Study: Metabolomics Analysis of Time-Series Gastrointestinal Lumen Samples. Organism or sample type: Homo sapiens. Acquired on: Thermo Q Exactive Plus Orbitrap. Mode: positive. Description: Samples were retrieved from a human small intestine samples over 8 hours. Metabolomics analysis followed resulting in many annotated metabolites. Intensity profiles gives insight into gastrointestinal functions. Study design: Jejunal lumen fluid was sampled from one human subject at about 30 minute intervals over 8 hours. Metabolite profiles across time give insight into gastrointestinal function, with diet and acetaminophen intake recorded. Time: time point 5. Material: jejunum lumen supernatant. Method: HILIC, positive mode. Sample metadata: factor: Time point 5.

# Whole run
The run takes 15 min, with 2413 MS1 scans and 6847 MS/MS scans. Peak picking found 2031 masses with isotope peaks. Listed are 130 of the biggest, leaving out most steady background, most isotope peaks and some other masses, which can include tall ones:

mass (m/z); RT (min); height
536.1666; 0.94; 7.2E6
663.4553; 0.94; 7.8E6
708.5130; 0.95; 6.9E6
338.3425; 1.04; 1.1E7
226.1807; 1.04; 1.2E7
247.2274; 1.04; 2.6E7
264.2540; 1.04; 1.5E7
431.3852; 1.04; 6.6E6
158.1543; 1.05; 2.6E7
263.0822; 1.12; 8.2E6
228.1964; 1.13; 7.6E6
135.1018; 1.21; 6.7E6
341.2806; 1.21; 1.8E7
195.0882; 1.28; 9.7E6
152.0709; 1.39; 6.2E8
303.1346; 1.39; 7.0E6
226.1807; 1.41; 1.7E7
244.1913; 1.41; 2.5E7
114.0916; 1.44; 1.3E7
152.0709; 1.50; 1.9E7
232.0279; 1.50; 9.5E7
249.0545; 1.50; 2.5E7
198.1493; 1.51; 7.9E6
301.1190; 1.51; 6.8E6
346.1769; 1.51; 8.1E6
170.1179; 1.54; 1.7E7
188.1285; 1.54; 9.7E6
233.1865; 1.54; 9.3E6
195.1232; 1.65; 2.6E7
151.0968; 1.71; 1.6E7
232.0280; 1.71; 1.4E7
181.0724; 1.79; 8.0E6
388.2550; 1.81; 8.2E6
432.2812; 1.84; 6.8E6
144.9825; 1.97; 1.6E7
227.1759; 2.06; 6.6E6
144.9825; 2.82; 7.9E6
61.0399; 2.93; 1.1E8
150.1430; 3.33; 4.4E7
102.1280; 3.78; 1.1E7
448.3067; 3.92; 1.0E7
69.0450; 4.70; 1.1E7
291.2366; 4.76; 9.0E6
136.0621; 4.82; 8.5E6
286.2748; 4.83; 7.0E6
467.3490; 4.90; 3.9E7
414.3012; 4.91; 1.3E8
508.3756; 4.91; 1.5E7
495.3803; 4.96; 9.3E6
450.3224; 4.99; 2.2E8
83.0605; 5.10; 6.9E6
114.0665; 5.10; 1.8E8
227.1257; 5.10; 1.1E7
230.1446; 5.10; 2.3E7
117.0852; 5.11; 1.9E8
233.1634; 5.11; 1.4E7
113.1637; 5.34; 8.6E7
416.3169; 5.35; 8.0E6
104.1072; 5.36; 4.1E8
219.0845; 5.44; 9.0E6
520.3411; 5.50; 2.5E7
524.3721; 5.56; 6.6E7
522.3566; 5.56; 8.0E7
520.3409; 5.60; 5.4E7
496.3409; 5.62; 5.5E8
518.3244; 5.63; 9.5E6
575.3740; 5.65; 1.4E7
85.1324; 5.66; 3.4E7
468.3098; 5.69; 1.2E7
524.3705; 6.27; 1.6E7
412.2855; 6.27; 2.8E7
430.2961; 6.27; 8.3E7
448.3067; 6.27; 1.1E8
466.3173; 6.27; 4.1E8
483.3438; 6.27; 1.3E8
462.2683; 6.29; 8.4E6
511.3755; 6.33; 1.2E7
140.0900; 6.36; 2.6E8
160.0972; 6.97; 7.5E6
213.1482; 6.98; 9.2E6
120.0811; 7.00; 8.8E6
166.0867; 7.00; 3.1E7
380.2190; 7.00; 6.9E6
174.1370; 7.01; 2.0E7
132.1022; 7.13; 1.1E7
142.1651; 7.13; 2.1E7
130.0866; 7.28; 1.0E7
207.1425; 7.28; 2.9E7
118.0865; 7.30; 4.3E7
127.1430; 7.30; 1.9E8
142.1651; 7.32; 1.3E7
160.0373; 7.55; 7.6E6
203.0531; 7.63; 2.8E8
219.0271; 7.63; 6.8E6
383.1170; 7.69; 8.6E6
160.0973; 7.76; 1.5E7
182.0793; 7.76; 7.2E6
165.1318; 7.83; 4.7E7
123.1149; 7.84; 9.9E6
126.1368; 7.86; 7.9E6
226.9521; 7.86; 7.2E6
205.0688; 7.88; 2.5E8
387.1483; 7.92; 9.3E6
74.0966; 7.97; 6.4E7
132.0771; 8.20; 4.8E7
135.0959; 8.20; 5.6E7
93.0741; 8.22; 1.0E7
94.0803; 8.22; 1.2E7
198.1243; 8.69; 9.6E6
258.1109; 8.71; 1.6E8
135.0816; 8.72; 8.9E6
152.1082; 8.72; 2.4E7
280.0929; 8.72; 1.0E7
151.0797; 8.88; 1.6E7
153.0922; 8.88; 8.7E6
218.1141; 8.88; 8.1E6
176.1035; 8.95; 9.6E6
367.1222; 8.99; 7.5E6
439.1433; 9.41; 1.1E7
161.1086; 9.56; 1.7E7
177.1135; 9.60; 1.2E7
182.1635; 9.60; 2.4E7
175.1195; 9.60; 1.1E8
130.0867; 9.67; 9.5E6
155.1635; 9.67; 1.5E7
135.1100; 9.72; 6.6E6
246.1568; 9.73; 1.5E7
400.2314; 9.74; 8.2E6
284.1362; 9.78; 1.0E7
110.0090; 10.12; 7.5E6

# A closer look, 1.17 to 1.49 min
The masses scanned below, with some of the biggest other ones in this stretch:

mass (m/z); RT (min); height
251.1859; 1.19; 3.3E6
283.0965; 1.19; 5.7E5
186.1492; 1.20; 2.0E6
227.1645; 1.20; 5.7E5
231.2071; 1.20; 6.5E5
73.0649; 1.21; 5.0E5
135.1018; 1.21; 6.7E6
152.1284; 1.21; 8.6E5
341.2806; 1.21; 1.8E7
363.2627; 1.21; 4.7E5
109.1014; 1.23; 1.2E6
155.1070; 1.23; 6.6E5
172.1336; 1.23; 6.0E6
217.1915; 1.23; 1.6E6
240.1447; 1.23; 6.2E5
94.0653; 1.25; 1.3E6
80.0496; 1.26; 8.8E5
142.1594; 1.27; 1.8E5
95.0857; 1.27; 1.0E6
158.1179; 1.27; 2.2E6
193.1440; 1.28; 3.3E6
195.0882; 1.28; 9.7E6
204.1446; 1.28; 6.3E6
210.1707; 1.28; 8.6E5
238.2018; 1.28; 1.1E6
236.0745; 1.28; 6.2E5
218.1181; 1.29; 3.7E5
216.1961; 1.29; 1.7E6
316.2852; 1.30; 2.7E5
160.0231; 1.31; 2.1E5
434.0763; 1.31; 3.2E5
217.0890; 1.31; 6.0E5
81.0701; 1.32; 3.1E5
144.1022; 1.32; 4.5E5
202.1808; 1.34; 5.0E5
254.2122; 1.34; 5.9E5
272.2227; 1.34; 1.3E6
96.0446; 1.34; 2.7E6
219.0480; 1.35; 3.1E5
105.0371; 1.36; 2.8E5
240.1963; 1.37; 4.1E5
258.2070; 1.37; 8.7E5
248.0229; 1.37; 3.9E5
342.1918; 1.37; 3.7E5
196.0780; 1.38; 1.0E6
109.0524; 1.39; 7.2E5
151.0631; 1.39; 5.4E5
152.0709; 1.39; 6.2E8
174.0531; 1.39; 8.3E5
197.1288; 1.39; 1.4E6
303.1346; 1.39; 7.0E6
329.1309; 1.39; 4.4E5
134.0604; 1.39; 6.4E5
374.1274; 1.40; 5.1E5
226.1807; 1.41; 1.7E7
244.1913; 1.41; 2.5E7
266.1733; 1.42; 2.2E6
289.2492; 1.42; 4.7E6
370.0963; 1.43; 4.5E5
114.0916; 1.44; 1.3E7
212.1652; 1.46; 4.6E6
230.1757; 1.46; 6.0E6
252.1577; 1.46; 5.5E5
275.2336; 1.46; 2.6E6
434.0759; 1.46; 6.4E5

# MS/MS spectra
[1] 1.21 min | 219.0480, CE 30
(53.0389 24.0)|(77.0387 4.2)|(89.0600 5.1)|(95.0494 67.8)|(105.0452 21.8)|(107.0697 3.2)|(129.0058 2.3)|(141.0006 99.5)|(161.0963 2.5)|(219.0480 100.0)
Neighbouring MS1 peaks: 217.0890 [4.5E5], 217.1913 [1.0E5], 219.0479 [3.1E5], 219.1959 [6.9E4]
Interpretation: Likely formula C12H10O2S ([M+H]+, ion C12H11O2S+). Likely class: Benzene and substituted derivatives.
Chance of each structure for C12H10O2S [M+H]+: Diphenylsulfone, O=S(=O)(c1ccccc1)c1ccccc1 (45%); other (55%)
Fragment ions: 53.0389 C4H5+; 77.0387 C6H5+; 95.0494 C6H7O+; 141.0006 C6H5O2S+ (C6H6 lost); 219.0480 C12H11O2S+ precursor

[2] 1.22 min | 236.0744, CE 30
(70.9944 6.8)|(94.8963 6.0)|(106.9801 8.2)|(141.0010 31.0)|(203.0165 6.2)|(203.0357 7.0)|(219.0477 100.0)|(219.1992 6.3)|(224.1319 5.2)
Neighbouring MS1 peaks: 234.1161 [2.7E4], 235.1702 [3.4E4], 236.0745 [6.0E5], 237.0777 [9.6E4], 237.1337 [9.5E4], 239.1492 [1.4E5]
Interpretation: The ion is C12H14NO2S+.
Fragment ions: 70.9944 C3H3S+; 141.0010 C6H5O2S+ (C6H9N lost); 219.0477 C12H11O2S+ (NH3 lost)

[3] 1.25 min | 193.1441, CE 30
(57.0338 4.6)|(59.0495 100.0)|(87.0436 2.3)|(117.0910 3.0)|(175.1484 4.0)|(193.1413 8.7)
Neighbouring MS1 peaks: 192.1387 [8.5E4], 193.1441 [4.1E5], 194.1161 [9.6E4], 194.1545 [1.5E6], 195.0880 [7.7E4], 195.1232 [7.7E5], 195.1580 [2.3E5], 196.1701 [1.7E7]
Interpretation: Likely formula C9H20O4 ([M+H]+, ion C9H21O4+). Likely class: Organooxygen compounds.
Chance of each structure for C9H20O4 [M+H]+: 2-[2-(2-hydroxypropoxy)propoxy]propan-1-ol, CC(O)COC(C)COC(C)CO (11%); 3-[3-(3-hydroxypropoxy)propoxy]propan-1-ol, OCCCOCCCOCCCO (11%); 1-[2-(2-hydroxypropoxy)propoxy]propan-2-ol, CC(O)COCC(C)OCC(C)O (5%); other (73%)
Fragment ions: 57.0338 C3H5O+; 59.0495 C3H7O+

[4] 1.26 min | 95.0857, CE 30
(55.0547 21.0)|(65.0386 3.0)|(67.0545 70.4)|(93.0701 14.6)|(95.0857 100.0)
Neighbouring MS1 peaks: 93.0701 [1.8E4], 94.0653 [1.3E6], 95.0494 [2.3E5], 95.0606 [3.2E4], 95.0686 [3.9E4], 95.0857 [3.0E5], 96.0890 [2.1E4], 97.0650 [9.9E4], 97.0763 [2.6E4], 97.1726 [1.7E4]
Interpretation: The ion is C7H11+.
Fragment ions: 55.0547 C4H7+ (C3H4 lost); 65.0386 C5H5+ (C2H6 lost); 67.0545 C5H7+ (C2H4 lost); 95.0857 C7H11+ precursor

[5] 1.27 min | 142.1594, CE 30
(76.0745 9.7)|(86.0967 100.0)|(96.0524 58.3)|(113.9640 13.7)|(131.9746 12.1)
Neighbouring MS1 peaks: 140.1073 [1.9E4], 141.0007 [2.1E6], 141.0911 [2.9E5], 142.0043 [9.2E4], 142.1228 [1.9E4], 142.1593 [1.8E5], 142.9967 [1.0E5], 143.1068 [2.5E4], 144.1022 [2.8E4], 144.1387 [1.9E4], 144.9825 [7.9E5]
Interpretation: The ion is C9H20N+.
Fragment ions: 86.0967 C5H12N+ (C4H8 lost)

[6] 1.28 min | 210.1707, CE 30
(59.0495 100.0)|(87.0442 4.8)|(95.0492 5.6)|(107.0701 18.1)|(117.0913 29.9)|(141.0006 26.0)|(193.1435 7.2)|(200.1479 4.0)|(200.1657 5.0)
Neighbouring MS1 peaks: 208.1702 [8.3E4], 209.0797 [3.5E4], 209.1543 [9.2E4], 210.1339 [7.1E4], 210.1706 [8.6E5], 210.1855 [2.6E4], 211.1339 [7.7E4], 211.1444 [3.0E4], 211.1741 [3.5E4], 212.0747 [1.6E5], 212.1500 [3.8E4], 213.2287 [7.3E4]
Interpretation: Comes out with scan 3, and together they fit one molecule, C9H20O4, as [M+H]+ there and [M+NH4]+ here. So this ion is probably C9H24NO4+.
Fragment ions: 59.0495 C3H7O+; 87.0442 C4H7O2+; 95.0492 C6H7O+; 107.0701 C4H11O3+; 117.0913 C6H13O2+; 193.1435 C9H21O4+ (NH3 lost)

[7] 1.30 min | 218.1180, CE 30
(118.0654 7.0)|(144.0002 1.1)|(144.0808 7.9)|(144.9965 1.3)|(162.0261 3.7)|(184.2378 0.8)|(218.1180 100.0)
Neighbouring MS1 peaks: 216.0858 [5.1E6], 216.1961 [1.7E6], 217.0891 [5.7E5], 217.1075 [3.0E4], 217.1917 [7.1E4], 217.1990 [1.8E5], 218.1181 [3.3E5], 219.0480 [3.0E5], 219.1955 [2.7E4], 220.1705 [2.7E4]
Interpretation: The ion is C13H16NO2+.
Fragment ions: 118.0654 C8H8N+; 144.0808 C10H10N+ (C3H6O2 lost); 218.1180 C13H16NO2+ precursor

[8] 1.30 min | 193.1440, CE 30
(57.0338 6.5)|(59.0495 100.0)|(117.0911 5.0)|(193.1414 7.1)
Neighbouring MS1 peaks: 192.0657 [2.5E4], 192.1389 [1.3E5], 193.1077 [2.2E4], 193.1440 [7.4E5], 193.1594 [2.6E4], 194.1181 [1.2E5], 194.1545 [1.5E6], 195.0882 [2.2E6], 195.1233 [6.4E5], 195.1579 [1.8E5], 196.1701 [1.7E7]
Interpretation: The ion is C9H21O4+. Likely class: Organooxygen compounds.
Fragment ions: 57.0338 C3H5O+; 59.0495 C3H7O+; 117.0911 C6H13O2+ (C3H8O2 lost)

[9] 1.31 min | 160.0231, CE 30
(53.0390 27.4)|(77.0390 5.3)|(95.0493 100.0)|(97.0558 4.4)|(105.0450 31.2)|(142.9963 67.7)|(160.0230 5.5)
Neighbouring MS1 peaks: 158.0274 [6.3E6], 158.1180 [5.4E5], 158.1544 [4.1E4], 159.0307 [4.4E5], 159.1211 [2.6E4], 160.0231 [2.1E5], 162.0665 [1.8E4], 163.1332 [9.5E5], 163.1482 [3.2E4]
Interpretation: Precursor loses NH3 to 142.9963. By mass alone: 105.0450 C6H5N2+. No confident formula. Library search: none.

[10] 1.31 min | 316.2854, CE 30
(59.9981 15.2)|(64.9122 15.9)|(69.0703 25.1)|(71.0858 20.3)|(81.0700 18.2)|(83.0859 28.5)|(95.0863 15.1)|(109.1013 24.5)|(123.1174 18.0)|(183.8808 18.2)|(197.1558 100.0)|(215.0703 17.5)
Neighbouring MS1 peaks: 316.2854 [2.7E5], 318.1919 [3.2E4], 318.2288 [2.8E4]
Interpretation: The ion is C18H38NO3+.

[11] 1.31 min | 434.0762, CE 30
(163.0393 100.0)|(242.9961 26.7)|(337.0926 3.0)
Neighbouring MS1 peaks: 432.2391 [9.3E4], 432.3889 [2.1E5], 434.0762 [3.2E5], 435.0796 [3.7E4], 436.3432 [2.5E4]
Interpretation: Likely formula C16H16O11S ([M+NH4]+, ion C16H20NO11S+). Likely class: Cinnamic acids and derivatives.
Fragment ions: 163.0393 C9H7O3+; 242.9961 C9H7O6S+

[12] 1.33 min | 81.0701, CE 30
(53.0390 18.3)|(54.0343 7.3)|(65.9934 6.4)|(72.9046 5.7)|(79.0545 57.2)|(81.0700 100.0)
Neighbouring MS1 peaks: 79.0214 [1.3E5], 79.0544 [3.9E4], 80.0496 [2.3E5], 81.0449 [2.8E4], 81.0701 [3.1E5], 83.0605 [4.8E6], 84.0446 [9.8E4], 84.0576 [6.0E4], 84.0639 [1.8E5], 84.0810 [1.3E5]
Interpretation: Elutes with scan 10, whose fragments include this mass, so it may be a piece broken off in the ion source. Going by this scan only: The ion is C6H9+. May be an in-source fragment.

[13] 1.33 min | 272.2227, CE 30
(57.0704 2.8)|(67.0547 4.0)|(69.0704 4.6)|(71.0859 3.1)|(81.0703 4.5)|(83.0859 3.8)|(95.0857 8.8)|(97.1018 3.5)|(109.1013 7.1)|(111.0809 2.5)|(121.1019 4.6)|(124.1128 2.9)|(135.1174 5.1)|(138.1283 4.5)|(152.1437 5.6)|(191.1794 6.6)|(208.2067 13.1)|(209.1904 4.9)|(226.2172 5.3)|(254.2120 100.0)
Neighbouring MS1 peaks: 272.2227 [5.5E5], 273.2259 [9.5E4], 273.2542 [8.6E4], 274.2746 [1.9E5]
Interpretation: Likely formula C15H29NO3 ([M+H]+, ion C15H30NO3+).
Chance of each structure for C15H29NO3 [M+H]+: 15-amino-15-oxopentadecanoic acid, NC(=O)CCCCCCCCCCCCCC(=O)O (in silico) (16%); other (84%)
Fragment ions: 67.0547 C5H7+; 69.0704 C5H9+; 81.0703 C6H9+; 95.0857 C7H11+; 109.1013 C8H13+; 121.1019 C9H13+; 135.1174 C10H15+; 138.1283 C9H16N+; 152.1437 C10H18N+; 191.1794 C14H23+; 208.2067 C14H26N+ (CH2O2 + H2O lost); 209.1904 C14H25O+ (CH5NO2 lost); 226.2172 C14H28NO+ (CH2O2 lost); 254.2120 C15H28NO2+ (H2O lost)

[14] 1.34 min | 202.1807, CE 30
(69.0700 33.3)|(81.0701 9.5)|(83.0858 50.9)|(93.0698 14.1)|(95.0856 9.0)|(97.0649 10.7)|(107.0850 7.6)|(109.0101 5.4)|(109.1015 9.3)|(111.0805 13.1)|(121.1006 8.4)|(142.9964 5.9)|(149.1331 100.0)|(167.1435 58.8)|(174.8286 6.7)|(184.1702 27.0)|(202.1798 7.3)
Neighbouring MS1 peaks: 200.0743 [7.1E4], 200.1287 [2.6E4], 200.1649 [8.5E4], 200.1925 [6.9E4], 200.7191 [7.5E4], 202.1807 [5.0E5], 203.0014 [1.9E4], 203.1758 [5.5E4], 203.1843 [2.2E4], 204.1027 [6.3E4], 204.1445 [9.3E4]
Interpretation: The ion is C11H24NO2+.
Chance of each structure for C11H23NO2 [M+H]+: 3-hydroxyundecanamide, CCCCCCCCC(O)CC(N)=O (20%); 10-aminoundecanoic acid, CC(N)CCCCCCCCC(=O)O (9%); 11-hydroxyundecanamide, NC(=O)CCCCCCCCCCO (4%); other (67%)
Fragment ions: 69.0700 C5H9+; 81.0701 C6H9+; 83.0858 C6H11+; 93.0698 C7H9+; 95.0856 C7H11+; 97.0649 C6H9O+; 107.0850 C8H11+; 109.1015 C8H13+; 111.0805 C7H11O+; 121.1006 C9H13+; 149.1331 C11H17+ (2 H2O + NH3 lost); 167.1435 C11H19O+ (H2O + NH3 lost); 184.1702 C11H22NO+ (H2O lost); 202.1798 C11H24NO2+ precursor

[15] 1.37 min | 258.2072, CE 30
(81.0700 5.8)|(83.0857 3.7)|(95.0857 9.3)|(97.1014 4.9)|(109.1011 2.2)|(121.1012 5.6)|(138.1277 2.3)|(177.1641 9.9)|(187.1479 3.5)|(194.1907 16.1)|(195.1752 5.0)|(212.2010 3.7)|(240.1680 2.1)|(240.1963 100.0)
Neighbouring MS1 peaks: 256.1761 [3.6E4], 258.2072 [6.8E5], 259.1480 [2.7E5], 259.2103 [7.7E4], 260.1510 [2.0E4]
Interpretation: Likely formula C14H27NO3 ([M+H]+, ion C14H28NO3+). Likely class: Fatty Acyls.
Chance of each structure for C14H27NO3 [M+H]+: 14-amino-14-oxotetradecanoic acid, NC(=O)CCCCCCCCCCCCC(=O)O (in silico) (12%); 14-amino-7-oxotetradecanoic acid, NCCCCCCCC(=O)CCCCCC(=O)O (6%); other (82%)
Fragment ions: 81.0700 C6H9+; 95.0857 C7H11+; 97.1014 C7H13+; 121.1012 C9H13+; 177.1641 C13H21+; 194.1907 C13H24N+ (CH2O2 + H2O lost); 195.1752 C13H23O+ (CH5NO2 lost); 240.1963 C14H26NO2+ (H2O lost)

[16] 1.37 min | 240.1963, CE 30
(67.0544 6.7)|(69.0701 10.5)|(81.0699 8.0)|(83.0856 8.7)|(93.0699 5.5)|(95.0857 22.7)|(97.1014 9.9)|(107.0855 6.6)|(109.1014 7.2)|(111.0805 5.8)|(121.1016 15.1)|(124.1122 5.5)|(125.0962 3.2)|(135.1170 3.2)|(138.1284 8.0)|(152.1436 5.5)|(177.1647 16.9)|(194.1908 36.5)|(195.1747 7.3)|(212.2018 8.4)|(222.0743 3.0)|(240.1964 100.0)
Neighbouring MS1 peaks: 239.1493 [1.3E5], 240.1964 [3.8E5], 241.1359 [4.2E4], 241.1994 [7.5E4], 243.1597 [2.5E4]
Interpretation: Elutes with scan 15, and the two masses fit one molecule, C14H27NO3, as [M+H]+ there and [M+H-H2O]+ here. So this ion is probably C14H26NO2+.
Fragment ions: 67.0544 C5H7+; 69.0701 C5H9+; 81.0699 C6H9+; 83.0856 C6H11+; 93.0699 C7H9+; 95.0857 C7H11+; 97.1014 C7H13+; 107.0855 C8H11+; 109.1014 C8H13+; 111.0805 C7H11O+; 121.1016 C9H13+; 124.1122 C8H14N+; 125.0962 C8H13O+; 135.1170 C10H15+; 138.1284 C9H16N+; 152.1436 C10H18N+ (C4H8O2 lost); 177.1647 C13H21+ (CH5NO2 lost); 194.1908 C13H24N+ (CH2O2 lost); 195.1747 C13H23O+ (CH3NO lost); 212.2018 C13H26NO+ (CO lost); 240.1964 C14H26NO2+ precursor

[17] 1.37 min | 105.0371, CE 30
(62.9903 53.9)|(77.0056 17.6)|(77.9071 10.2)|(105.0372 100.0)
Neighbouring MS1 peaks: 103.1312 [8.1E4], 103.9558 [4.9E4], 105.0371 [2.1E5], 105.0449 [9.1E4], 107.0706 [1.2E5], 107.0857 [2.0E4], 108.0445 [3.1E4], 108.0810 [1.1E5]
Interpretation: Likely formula C4H8OS ([M+H]+, ion C4H9OS+).
Chance of each structure for C4H8OS [M+H]+: tetrahydrothiophene 1-oxide, O=S1CCCC1 (33%); other (67%)
Fragment ions: 62.9903 CH3OS+ (C3H6 lost); 77.0056 C2H5OS+ (C2H4 lost); 105.0372 C4H9OS+ precursor

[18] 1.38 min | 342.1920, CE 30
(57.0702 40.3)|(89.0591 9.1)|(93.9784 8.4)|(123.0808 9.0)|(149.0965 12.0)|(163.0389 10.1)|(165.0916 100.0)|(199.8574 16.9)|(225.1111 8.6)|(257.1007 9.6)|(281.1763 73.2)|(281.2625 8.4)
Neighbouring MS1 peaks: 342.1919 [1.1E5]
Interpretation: Likely formula C17H24O6 ([M+NH4]+, ion C17H28NO6+).
Fragment ions: 57.0702 C4H9+; 89.0591 C4H9O2+; 123.0808 C8H11O+; 149.0965 C10H13O+; 163.0389 C9H7O3+; 165.0916 C10H13O2+; 281.1763 C16H25O4+ (CH3NO2 lost)

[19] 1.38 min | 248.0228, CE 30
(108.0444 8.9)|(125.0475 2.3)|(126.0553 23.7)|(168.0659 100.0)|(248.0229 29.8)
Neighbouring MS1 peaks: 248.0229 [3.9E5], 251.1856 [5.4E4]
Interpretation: Likely formula C8H9NO6S ([M+H]+, ion C8H10NO6S+). Likely class: Organic sulfuric acids and derivatives.
Fragment ions: 108.0444 C6H6NO+; 126.0553 C6H8NO2+; 168.0659 C8H10NO3+ (SO3 lost); 248.0229 C8H10NO6S+ precursor

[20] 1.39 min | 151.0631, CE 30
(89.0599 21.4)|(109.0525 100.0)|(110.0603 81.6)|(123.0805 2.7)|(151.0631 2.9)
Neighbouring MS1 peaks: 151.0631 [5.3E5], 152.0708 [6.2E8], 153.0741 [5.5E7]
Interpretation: Precursor loses C2H2O to 109.0525. By mass alone: 110.0603 C6H8NO+. No confident formula. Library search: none. The spectrum may be mixed.

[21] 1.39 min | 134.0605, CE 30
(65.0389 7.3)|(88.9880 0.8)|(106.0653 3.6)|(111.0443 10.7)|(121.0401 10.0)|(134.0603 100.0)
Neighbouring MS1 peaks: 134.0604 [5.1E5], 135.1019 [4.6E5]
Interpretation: The ion is C8H8NO+.

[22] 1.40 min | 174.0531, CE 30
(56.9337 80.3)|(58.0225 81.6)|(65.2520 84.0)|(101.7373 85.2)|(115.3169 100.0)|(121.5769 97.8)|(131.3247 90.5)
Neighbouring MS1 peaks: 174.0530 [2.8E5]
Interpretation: The ion is C8H9NNaO2+. This ion alone may not settle the call.

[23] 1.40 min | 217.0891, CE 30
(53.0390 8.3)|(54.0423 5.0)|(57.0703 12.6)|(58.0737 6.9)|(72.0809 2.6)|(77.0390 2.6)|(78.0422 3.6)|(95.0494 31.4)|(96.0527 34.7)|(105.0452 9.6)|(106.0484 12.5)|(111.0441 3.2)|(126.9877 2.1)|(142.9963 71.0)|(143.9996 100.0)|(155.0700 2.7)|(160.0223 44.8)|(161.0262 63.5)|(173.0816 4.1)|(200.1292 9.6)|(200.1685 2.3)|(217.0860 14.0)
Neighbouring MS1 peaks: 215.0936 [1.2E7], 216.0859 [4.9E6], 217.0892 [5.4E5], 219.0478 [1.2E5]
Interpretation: Likely magnesium adduct ion: MgC4H16N3O4Na+.

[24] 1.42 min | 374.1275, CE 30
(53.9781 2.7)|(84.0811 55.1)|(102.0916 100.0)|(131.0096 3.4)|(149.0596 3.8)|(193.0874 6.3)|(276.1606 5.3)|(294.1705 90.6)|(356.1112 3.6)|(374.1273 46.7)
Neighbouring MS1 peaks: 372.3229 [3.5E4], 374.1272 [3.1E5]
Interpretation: Likely formula C16H23NO7S ([M+H]+, ion C16H24NO7S+).
Chance of each structure for C16H23NO7S [M+H]+: O=C(CCCCc1ccc(O)c(OS(=O)(=O)O)c1)N1CCC(O)CC1 (46%); O=C(CCCCc1ccc(O)c(OS(=O)(=O)O)c1)N1CCCC(O)C1 (in silico) (3%); other (51%)
Fragment ions: 84.0811 C5H10N+; 102.0916 C5H12NO+; 193.0874 C11H13O3+; 276.1606 C16H22NO3+ (H2O4S lost); 294.1705 C16H24NO4+ (SO3 lost); 374.1273 C16H24NO7S+ precursor

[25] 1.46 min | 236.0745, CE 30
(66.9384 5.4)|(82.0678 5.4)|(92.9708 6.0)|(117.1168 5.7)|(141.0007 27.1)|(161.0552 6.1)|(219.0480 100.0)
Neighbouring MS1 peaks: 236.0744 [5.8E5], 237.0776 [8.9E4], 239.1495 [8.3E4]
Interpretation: Ion formula probably C12H14NO2S+.
Fragment ions: 141.0007 C6H5O2S+ (C6H9N lost); 219.0480 C12H11O2S+ (NH3 lost)

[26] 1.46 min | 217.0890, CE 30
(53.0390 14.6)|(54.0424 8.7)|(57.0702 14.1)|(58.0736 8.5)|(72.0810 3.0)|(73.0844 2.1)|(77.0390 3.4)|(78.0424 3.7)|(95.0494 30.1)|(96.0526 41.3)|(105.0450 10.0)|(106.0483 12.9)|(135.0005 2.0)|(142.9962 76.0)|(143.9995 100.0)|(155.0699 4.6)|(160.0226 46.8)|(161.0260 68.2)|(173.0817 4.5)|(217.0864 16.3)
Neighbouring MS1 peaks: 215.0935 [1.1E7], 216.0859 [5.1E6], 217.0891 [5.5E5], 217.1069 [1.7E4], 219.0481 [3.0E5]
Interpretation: Likely magnesium adduct ion: MgC4H16N3O4Na+.

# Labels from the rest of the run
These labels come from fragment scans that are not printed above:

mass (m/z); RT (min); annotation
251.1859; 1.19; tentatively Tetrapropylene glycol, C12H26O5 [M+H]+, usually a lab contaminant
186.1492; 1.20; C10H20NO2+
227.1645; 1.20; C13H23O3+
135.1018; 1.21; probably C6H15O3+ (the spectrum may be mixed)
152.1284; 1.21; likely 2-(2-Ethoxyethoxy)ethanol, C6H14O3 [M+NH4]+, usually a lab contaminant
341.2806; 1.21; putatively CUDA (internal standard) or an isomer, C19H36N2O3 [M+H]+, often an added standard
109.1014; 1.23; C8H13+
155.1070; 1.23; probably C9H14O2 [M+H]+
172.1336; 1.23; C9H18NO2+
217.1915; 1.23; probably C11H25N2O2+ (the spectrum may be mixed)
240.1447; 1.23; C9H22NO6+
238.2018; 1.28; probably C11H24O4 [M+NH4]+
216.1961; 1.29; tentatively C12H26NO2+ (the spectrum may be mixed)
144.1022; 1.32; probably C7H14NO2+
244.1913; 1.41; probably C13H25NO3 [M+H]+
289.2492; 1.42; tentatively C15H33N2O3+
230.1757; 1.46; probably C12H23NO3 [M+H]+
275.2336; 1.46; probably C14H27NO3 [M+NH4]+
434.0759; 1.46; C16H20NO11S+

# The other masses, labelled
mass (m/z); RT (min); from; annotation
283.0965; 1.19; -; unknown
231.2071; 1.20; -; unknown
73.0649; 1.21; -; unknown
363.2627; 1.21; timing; probably [M+Na]+ of the molecule that gives 341.2806 (putatively CUDA (internal standard) or an isomer), often an added standard
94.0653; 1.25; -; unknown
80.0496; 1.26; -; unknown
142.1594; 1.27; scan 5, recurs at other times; C9H20N+ (perhaps background, or a peak's tail)
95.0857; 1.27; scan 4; C7H11+
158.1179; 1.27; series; likely an ethoxylated polymer, in a series with steps of C2H4O
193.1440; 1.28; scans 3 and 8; probably C9H20O4 [M+H]+
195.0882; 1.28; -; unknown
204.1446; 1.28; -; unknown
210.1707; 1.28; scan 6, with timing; probably [M+NH4]+ of the molecule that gives 193.1440 (C9H20O4)
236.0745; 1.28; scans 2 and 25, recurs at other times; C12H14NO2S+ (perhaps background, or a peak's tail)
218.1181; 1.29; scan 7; C13H16NO2+
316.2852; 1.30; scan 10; probably C18H38NO3+
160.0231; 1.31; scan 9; unknown
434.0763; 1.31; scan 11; probably C16H16O11S [M+NH4]+
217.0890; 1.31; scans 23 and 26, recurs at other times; probably a magnesium adduct ion (perhaps background, or a peak's tail)
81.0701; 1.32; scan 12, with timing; C6H9+, probably an in-source fragment of the molecule that gives 316.2852 (C18H38NO3+)
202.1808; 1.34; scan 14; C11H24NO2+
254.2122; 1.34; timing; probably [M+H-H2O]+ of the molecule that gives 272.2227 (C15H29NO3)
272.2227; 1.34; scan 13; probably C15H29NO3 [M+H]+
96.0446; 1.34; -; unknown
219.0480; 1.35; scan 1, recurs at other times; probably C12H10O2S [M+H]+ (perhaps background, or a peak's tail)
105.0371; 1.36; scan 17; probably C4H8OS [M+H]+
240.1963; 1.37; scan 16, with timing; probably [M+H-H2O]+ of the molecule that gives 258.2070 (C14H27NO3)
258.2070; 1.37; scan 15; probably C14H27NO3 [M+H]+
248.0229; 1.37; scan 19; probably C8H9NO6S [M+H]+
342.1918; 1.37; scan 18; probably C17H24O6 [M+NH4]+
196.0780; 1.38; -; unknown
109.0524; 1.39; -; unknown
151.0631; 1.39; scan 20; unknown
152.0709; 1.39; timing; probably [M+H]+ of the molecule that gives 174.0531 (C8H9NO2)
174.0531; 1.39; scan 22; probably C8H9NNaO2+, which with 152.0709 and 303.1346 fits [M+Na]+ of C8H9NO2
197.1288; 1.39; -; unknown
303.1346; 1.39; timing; probably [2M+H]+ of the molecule that gives 174.0531 (C8H9NO2)
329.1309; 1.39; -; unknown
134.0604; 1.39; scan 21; probably C8H8NO+
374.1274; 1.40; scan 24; probably C16H23NO7S [M+H]+
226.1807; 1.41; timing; probably [M+H-H2O]+ of the molecule that gives 244.1913 (C13H25NO3)
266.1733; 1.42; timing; probably [M+Na]+ of the molecule that gives 244.1913 (C13H25NO3)
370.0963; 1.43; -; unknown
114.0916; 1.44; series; likely an ethoxylated polymer, in a series with steps of C2H4O
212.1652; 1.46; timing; probably [M+H-H2O]+ of the molecule that gives 230.1757 (C12H23NO3)
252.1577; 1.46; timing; probably [M+Na]+ of the molecule that gives 230.1757 (C12H23NO3)

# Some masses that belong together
- At 1.21 min, 2 masses probably come from one molecule, putatively CUDA (internal standard) or an isomer (C19H36N2O3), often an added standard: 341.2806 [M+H]+ and 363.2627 [M+Na]+.
- At 1.28 min, 2 masses probably come from one molecule, C9H20O4: 193.1440 [M+H]+ and 210.1707 [M+NH4]+.
- At 1.34 min, 2 masses probably come from one molecule, C15H29NO3: 272.2227 [M+H]+ and 254.2122 [M+H-H2O]+.
- At 1.37 min, 2 masses probably come from one molecule, C14H27NO3: 258.2070 [M+H]+ and 240.1963 [M+H-H2O]+.
- At 1.39 min, 3 masses probably come from one molecule, C8H9NO2: 174.0531 [M+Na]+, 152.0709 [M+H]+ and 303.1346 [2M+H]+.
- At 1.41 min, 3 masses probably come from one molecule, C13H25NO3: 244.1913 [M+H]+, 266.1733 [M+Na]+ and 226.1807 [M+H-H2O]+.
- At 1.46 min, 3 masses probably come from one molecule, C12H23NO3: 230.1757 [M+H]+, 252.1577 [M+Na]+ and 212.1652 [M+H-H2O]+.